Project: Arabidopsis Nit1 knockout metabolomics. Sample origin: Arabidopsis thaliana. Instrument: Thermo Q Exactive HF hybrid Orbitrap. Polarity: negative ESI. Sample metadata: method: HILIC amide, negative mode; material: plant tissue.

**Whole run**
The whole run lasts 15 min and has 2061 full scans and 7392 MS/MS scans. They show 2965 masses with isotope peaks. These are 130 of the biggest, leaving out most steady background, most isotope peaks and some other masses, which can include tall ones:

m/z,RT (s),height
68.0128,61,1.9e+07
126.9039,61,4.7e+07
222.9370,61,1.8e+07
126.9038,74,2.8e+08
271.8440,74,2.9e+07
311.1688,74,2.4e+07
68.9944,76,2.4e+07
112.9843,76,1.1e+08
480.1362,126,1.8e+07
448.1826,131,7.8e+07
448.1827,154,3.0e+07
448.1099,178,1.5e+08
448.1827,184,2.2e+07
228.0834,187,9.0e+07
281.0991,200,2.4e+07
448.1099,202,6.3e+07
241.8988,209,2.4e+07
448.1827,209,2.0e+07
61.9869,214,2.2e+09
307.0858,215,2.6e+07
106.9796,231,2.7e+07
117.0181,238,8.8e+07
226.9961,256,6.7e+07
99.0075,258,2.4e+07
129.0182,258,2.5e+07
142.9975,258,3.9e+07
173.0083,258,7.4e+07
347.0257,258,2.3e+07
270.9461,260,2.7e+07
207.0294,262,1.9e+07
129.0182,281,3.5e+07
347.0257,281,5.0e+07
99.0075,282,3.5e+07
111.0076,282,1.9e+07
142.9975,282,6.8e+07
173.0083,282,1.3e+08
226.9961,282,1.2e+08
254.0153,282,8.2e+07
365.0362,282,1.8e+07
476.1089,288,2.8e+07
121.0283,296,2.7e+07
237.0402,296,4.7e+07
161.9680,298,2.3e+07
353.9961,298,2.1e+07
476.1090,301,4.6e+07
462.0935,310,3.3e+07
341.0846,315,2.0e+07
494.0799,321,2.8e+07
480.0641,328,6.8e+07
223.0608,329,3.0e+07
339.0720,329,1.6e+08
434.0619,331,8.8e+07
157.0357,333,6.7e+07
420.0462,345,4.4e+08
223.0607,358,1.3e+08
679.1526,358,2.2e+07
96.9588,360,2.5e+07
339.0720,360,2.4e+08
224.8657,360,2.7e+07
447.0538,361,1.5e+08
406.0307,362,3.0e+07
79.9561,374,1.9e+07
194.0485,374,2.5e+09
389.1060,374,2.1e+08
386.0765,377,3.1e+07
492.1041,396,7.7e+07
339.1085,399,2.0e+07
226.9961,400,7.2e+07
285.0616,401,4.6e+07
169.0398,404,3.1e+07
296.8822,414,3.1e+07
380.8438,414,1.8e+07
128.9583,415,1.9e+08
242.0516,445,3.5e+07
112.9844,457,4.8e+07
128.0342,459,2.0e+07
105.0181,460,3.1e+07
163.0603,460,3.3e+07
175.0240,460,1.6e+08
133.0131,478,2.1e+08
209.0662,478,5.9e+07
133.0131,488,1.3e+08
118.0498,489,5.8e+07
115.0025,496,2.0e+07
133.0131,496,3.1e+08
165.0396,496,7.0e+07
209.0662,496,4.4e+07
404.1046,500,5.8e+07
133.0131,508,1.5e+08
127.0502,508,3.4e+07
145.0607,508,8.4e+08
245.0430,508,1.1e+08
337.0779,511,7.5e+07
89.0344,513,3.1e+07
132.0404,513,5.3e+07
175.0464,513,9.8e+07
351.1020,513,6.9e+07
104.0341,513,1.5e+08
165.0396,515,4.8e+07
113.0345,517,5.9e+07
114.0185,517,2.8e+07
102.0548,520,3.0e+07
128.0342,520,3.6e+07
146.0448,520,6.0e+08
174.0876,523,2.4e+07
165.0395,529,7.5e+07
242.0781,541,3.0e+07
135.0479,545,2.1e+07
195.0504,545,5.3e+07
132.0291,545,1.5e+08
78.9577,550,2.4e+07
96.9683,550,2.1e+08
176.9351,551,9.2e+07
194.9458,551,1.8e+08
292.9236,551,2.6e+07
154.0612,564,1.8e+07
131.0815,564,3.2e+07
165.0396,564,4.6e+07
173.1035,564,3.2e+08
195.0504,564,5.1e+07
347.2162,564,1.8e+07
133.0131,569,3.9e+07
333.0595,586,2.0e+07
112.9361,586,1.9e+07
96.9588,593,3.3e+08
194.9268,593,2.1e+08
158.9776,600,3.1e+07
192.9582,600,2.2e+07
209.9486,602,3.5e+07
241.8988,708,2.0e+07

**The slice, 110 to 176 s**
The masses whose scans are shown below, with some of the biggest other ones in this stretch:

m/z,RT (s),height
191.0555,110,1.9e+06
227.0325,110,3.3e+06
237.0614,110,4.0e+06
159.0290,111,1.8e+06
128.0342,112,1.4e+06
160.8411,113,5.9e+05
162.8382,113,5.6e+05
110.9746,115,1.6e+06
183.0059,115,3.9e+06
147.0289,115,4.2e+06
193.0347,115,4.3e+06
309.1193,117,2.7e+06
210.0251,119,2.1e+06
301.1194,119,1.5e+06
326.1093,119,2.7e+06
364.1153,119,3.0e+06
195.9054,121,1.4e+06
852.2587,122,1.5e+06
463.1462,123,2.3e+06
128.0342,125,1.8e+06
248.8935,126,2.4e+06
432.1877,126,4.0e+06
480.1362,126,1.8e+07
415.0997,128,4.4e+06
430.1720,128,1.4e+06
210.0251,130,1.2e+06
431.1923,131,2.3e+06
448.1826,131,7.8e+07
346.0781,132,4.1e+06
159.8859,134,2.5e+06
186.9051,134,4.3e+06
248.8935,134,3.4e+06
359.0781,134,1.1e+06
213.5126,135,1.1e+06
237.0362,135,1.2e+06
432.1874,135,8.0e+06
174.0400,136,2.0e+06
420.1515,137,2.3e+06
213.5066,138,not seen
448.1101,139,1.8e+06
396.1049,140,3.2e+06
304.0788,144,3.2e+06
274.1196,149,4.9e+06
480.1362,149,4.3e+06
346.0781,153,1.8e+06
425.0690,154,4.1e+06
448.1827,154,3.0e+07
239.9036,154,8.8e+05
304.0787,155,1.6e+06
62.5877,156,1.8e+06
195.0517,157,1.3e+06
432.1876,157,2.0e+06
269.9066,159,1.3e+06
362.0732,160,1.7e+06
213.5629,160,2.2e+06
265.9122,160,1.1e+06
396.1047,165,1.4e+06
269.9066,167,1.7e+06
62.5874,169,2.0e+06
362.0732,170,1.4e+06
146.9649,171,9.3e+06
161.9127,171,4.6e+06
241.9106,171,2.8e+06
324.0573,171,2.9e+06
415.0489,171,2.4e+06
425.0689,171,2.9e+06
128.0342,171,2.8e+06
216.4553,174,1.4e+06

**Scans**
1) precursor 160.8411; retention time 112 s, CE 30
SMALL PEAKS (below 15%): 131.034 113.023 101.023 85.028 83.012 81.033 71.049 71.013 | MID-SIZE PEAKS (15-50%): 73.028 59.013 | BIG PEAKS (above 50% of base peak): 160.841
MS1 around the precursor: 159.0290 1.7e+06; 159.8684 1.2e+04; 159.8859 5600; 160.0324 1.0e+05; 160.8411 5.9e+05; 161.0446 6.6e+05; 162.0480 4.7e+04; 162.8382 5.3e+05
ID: Unassigned. The spectrum may be mixed.

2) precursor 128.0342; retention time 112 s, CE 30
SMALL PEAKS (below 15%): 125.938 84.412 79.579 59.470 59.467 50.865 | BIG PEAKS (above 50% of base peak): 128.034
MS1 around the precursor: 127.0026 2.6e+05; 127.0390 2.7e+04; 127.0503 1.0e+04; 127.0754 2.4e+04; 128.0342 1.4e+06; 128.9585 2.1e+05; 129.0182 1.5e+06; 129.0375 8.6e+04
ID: Tentative composition C5H6NO3-. A better scan would help confirm this.

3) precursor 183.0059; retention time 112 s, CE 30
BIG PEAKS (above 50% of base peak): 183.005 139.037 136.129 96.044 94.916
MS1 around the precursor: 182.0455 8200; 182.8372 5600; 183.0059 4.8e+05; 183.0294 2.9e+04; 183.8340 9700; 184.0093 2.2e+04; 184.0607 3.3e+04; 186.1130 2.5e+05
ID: Tentative composition C5H8ClO5-. Another ion of the same compound would help confirm this. Much of the strong signal is not assigned to this ion.

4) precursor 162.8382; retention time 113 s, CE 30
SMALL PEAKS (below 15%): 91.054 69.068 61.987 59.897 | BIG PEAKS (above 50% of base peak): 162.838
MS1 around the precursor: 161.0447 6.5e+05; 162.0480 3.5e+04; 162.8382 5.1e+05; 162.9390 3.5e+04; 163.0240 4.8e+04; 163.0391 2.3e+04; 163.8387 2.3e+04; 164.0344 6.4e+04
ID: Reads as inorganic or metal-containing ion. (p = 0.65)

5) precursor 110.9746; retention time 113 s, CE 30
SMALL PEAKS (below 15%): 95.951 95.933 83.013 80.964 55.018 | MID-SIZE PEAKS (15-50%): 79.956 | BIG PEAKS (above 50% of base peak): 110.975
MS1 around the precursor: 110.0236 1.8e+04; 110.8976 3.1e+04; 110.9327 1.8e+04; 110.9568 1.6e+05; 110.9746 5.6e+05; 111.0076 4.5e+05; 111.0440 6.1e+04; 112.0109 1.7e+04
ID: [M-H]- of CH4O4S, probably Methyl bisulfate, COS(=O)(=O)O. (p = 0.78) Class: Organic sulfuric acids and derivatives. The spectrum may be mixed.
Candidates for CH4O4S [M-H]-, with the chance of each: Methyl bisulfate, COS(=O)(=O)O: 78%; something else: 22%
Annotated peaks: 80.964 HO3S- (CH2O lost); 110.975 precursor

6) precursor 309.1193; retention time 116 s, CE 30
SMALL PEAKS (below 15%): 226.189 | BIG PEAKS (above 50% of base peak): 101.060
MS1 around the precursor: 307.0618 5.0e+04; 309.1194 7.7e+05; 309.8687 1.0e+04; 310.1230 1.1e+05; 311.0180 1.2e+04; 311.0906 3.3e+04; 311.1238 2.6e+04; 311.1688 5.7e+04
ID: Tentative composition C12H21O9-. (p = 0.54).
Annotated peaks: 101.060 C5H9O2-

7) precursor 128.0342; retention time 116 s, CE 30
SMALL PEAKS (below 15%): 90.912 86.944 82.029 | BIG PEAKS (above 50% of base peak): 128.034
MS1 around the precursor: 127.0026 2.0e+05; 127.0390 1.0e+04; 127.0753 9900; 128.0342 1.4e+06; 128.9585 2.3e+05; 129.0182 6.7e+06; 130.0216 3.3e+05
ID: Tentative composition C5H6NO3-.

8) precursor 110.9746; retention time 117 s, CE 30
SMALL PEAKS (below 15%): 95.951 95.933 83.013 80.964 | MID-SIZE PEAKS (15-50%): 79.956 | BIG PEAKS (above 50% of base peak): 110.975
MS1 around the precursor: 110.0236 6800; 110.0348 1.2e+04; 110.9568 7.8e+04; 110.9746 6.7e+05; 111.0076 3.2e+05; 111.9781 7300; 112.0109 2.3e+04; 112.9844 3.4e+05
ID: [M-H]- of CH4O4S, probably Methyl bisulfate, COS(=O)(=O)O. (p = 0.78). Class: Organic sulfuric acids and derivatives.
Candidates for CH4O4S [M-H]-, with the chance of each: Methyl bisulfate, COS(=O)(=O)O: 78%; something else: 22%
Annotated peaks: 80.964 HO3S- (CH2O lost); 110.975 precursor

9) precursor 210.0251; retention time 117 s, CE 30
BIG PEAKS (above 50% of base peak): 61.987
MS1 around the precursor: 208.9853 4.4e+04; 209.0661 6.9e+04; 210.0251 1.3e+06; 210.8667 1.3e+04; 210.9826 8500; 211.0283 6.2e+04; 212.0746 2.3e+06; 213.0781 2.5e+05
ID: Tentative composition C5H8NO8-. (p = 0.57)

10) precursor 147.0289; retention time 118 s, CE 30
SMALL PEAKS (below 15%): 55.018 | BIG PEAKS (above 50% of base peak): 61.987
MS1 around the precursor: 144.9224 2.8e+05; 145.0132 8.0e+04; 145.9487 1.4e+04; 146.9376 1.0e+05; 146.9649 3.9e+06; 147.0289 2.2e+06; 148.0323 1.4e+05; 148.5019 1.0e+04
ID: Tentative composition C5H7O5-. Another ion of the same compound would help confirm this. Much of the strong signal is not assigned to this ion. The spectrum may be mixed.

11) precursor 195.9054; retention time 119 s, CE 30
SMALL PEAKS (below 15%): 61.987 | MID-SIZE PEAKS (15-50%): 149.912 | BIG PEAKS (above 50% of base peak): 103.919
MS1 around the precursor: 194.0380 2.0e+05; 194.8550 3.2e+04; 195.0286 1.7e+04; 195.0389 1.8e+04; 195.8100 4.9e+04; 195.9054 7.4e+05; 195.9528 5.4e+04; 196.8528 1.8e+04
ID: Reads as inorganic or metal-containing ion. (p = 0.80)

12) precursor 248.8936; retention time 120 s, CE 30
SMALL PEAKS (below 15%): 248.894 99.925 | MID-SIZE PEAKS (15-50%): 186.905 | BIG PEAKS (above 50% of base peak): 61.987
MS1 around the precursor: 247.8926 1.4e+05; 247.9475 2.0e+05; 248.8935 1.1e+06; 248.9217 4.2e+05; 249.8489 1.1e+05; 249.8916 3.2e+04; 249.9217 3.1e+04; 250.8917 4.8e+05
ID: Reads as inorganic or metal-containing ion. (p = 0.80)

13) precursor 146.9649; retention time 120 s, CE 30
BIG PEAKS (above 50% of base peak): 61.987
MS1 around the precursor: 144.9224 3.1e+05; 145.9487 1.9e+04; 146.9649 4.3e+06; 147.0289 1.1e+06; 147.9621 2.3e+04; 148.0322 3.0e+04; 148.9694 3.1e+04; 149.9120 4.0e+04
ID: Reads as inorganic or metal-containing ion. (p = 0.65)

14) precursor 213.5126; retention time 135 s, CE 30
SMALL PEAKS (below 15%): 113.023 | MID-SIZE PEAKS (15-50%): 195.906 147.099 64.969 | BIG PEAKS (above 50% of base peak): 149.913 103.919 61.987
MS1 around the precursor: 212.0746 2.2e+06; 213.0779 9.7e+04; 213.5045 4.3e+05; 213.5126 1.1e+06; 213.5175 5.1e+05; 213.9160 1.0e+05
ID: Reads as inorganic or metal-containing ion. (p = 0.65) The spectrum may be mixed.

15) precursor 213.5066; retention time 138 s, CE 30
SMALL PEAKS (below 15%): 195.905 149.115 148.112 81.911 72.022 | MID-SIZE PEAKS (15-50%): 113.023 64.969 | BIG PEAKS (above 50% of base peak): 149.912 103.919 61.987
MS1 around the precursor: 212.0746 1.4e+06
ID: Reads as inorganic or metal-containing ion. (p = 0.80)

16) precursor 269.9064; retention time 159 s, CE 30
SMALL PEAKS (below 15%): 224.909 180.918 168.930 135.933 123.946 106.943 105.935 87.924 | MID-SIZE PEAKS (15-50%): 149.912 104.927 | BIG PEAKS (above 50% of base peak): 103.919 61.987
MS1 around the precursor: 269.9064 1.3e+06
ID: Reads as inorganic or metal-containing ion. (p = 0.80)

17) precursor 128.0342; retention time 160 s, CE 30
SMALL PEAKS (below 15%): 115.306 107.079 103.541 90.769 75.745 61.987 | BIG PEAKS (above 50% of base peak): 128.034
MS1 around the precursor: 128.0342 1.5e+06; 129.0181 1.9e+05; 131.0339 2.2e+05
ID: Ion formula C5H6NO3-; adduct and structure open. A better scan would help confirm this.

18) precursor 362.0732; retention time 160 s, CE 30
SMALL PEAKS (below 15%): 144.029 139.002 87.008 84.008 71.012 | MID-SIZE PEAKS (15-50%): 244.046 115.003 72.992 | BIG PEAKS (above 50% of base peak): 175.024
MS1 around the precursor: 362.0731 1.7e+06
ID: Tentative composition C13H16NO11-. (p = 0.74).
Annotated peaks: 71.012 C3H3O2-; 72.992 C2HO3-; 84.008 C3H2NO2-; 87.008 C3H3O3-; 115.003 C4H3O4-; 144.029 C5H6NO4-; 175.024 C6H7O6-

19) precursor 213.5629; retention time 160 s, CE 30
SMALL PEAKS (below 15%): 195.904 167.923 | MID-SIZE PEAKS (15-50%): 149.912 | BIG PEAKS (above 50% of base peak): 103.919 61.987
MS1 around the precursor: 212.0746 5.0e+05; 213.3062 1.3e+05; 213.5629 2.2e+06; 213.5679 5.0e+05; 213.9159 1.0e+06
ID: Reads as inorganic or metal-containing ion. (p = 0.80)

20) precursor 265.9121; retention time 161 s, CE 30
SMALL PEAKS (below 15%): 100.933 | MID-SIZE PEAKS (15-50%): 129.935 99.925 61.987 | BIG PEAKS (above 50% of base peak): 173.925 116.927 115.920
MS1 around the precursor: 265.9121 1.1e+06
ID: Reads as inorganic or metal-containing ion. (p = 0.80)

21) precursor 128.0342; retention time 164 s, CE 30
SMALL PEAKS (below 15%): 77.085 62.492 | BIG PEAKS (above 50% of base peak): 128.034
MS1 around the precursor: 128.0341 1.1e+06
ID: Ion formula C5H6NO3-; adduct and structure open. A better scan would help confirm this.

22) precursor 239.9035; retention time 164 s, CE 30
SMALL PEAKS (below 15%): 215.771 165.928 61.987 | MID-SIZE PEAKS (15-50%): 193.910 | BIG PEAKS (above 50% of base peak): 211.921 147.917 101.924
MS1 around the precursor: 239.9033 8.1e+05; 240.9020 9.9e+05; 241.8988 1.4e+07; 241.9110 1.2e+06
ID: Reads as inorganic or metal-containing ion. (p = 0.80)

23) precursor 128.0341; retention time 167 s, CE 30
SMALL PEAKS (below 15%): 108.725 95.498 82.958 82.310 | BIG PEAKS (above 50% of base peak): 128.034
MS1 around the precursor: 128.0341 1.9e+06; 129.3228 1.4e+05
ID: Tentative composition C5H6NO3-. A better scan would help confirm this.

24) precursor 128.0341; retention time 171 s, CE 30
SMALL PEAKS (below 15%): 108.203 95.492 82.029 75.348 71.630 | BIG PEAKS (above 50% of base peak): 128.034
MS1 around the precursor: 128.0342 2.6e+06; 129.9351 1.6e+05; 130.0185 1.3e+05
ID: Tentative composition C5H6NO3-. A better scan would help confirm this.

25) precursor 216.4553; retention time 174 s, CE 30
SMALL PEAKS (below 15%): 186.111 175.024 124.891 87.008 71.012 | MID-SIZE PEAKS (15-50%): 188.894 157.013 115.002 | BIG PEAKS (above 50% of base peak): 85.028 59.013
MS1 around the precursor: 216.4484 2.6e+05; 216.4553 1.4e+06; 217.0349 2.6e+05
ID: Unknown.

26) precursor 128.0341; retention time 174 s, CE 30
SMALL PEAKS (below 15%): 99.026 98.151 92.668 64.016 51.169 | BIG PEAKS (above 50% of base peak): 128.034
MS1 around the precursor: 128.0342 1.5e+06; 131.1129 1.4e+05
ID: Tentative composition C5H6NO3-. A better scan would help confirm this.

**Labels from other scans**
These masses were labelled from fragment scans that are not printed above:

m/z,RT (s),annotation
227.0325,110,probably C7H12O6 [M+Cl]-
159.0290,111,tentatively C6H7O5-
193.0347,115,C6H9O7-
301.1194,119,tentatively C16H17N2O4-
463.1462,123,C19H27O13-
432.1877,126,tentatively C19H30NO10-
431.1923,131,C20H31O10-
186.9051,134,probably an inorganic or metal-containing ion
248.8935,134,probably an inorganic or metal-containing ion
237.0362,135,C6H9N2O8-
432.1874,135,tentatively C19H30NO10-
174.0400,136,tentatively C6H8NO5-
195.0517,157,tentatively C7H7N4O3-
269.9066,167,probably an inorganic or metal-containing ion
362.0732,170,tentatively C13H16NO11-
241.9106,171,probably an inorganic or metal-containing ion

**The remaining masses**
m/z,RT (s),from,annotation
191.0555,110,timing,probably [M-H]- of the molecule that gives 227.0325 (C7H12O6)
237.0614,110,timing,probably [M+HCOO]- of the molecule that gives 227.0325 (C7H12O6)
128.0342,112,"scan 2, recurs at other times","tentatively C5H6NO3- (perhaps background, or a peak's tail)"
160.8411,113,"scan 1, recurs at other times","unknown (perhaps background, or a peak's tail)"
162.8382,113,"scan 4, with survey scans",probably an isotope peak of 160.8411
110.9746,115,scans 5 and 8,"likely Methyl bisulfate, CH4O4S [M-H]- (the spectrum may be mixed)"
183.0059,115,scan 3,tentatively C5H8ClO5- (the spectrum may be mixed)
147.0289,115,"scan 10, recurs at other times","tentatively C5H7O5- (the spectrum may be mixed) (perhaps background, or a peak's tail)"
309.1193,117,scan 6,tentatively C12H21O9-
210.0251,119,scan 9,tentatively C5H8NO8-
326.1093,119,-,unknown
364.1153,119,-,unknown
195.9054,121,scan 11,probably an inorganic or metal-containing ion
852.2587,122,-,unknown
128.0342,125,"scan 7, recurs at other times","tentatively C5H6NO3- (perhaps background, or a peak's tail)"
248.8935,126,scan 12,probably an inorganic or metal-containing ion
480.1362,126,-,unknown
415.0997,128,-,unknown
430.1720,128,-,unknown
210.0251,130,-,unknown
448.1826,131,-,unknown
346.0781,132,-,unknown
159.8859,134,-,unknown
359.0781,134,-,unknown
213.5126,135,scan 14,probably an inorganic or metal-containing ion
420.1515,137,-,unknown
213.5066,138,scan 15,"probably an inorganic or metal-containing ion (not in the survey scan, so doubtful)"
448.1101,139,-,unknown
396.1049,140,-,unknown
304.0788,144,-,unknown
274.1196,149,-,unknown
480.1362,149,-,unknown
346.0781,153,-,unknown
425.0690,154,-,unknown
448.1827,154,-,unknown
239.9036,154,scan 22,probably an inorganic or metal-containing ion
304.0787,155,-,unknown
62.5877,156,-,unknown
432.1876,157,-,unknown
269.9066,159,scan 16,probably an inorganic or metal-containing ion
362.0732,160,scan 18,tentatively C13H16NO11-
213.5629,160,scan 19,probably an inorganic or metal-containing ion
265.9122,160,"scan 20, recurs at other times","probably an inorganic or metal-containing ion (perhaps background, or a peak's tail)"
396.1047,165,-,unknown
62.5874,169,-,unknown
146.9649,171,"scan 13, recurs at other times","probably an inorganic or metal-containing ion (perhaps background, or a peak's tail)"
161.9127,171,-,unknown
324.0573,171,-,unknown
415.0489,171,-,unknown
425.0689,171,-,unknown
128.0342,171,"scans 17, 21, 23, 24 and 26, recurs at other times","probably C5H6NO3- (perhaps background, or a peak's tail)"
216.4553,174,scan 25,unknown

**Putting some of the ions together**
- At 110 s, 3 masses probably come from one molecule, C7H12O6: 227.0325 [M+Cl]-, 191.0555 [M-H]- and 237.0614 [M+HCOO]-.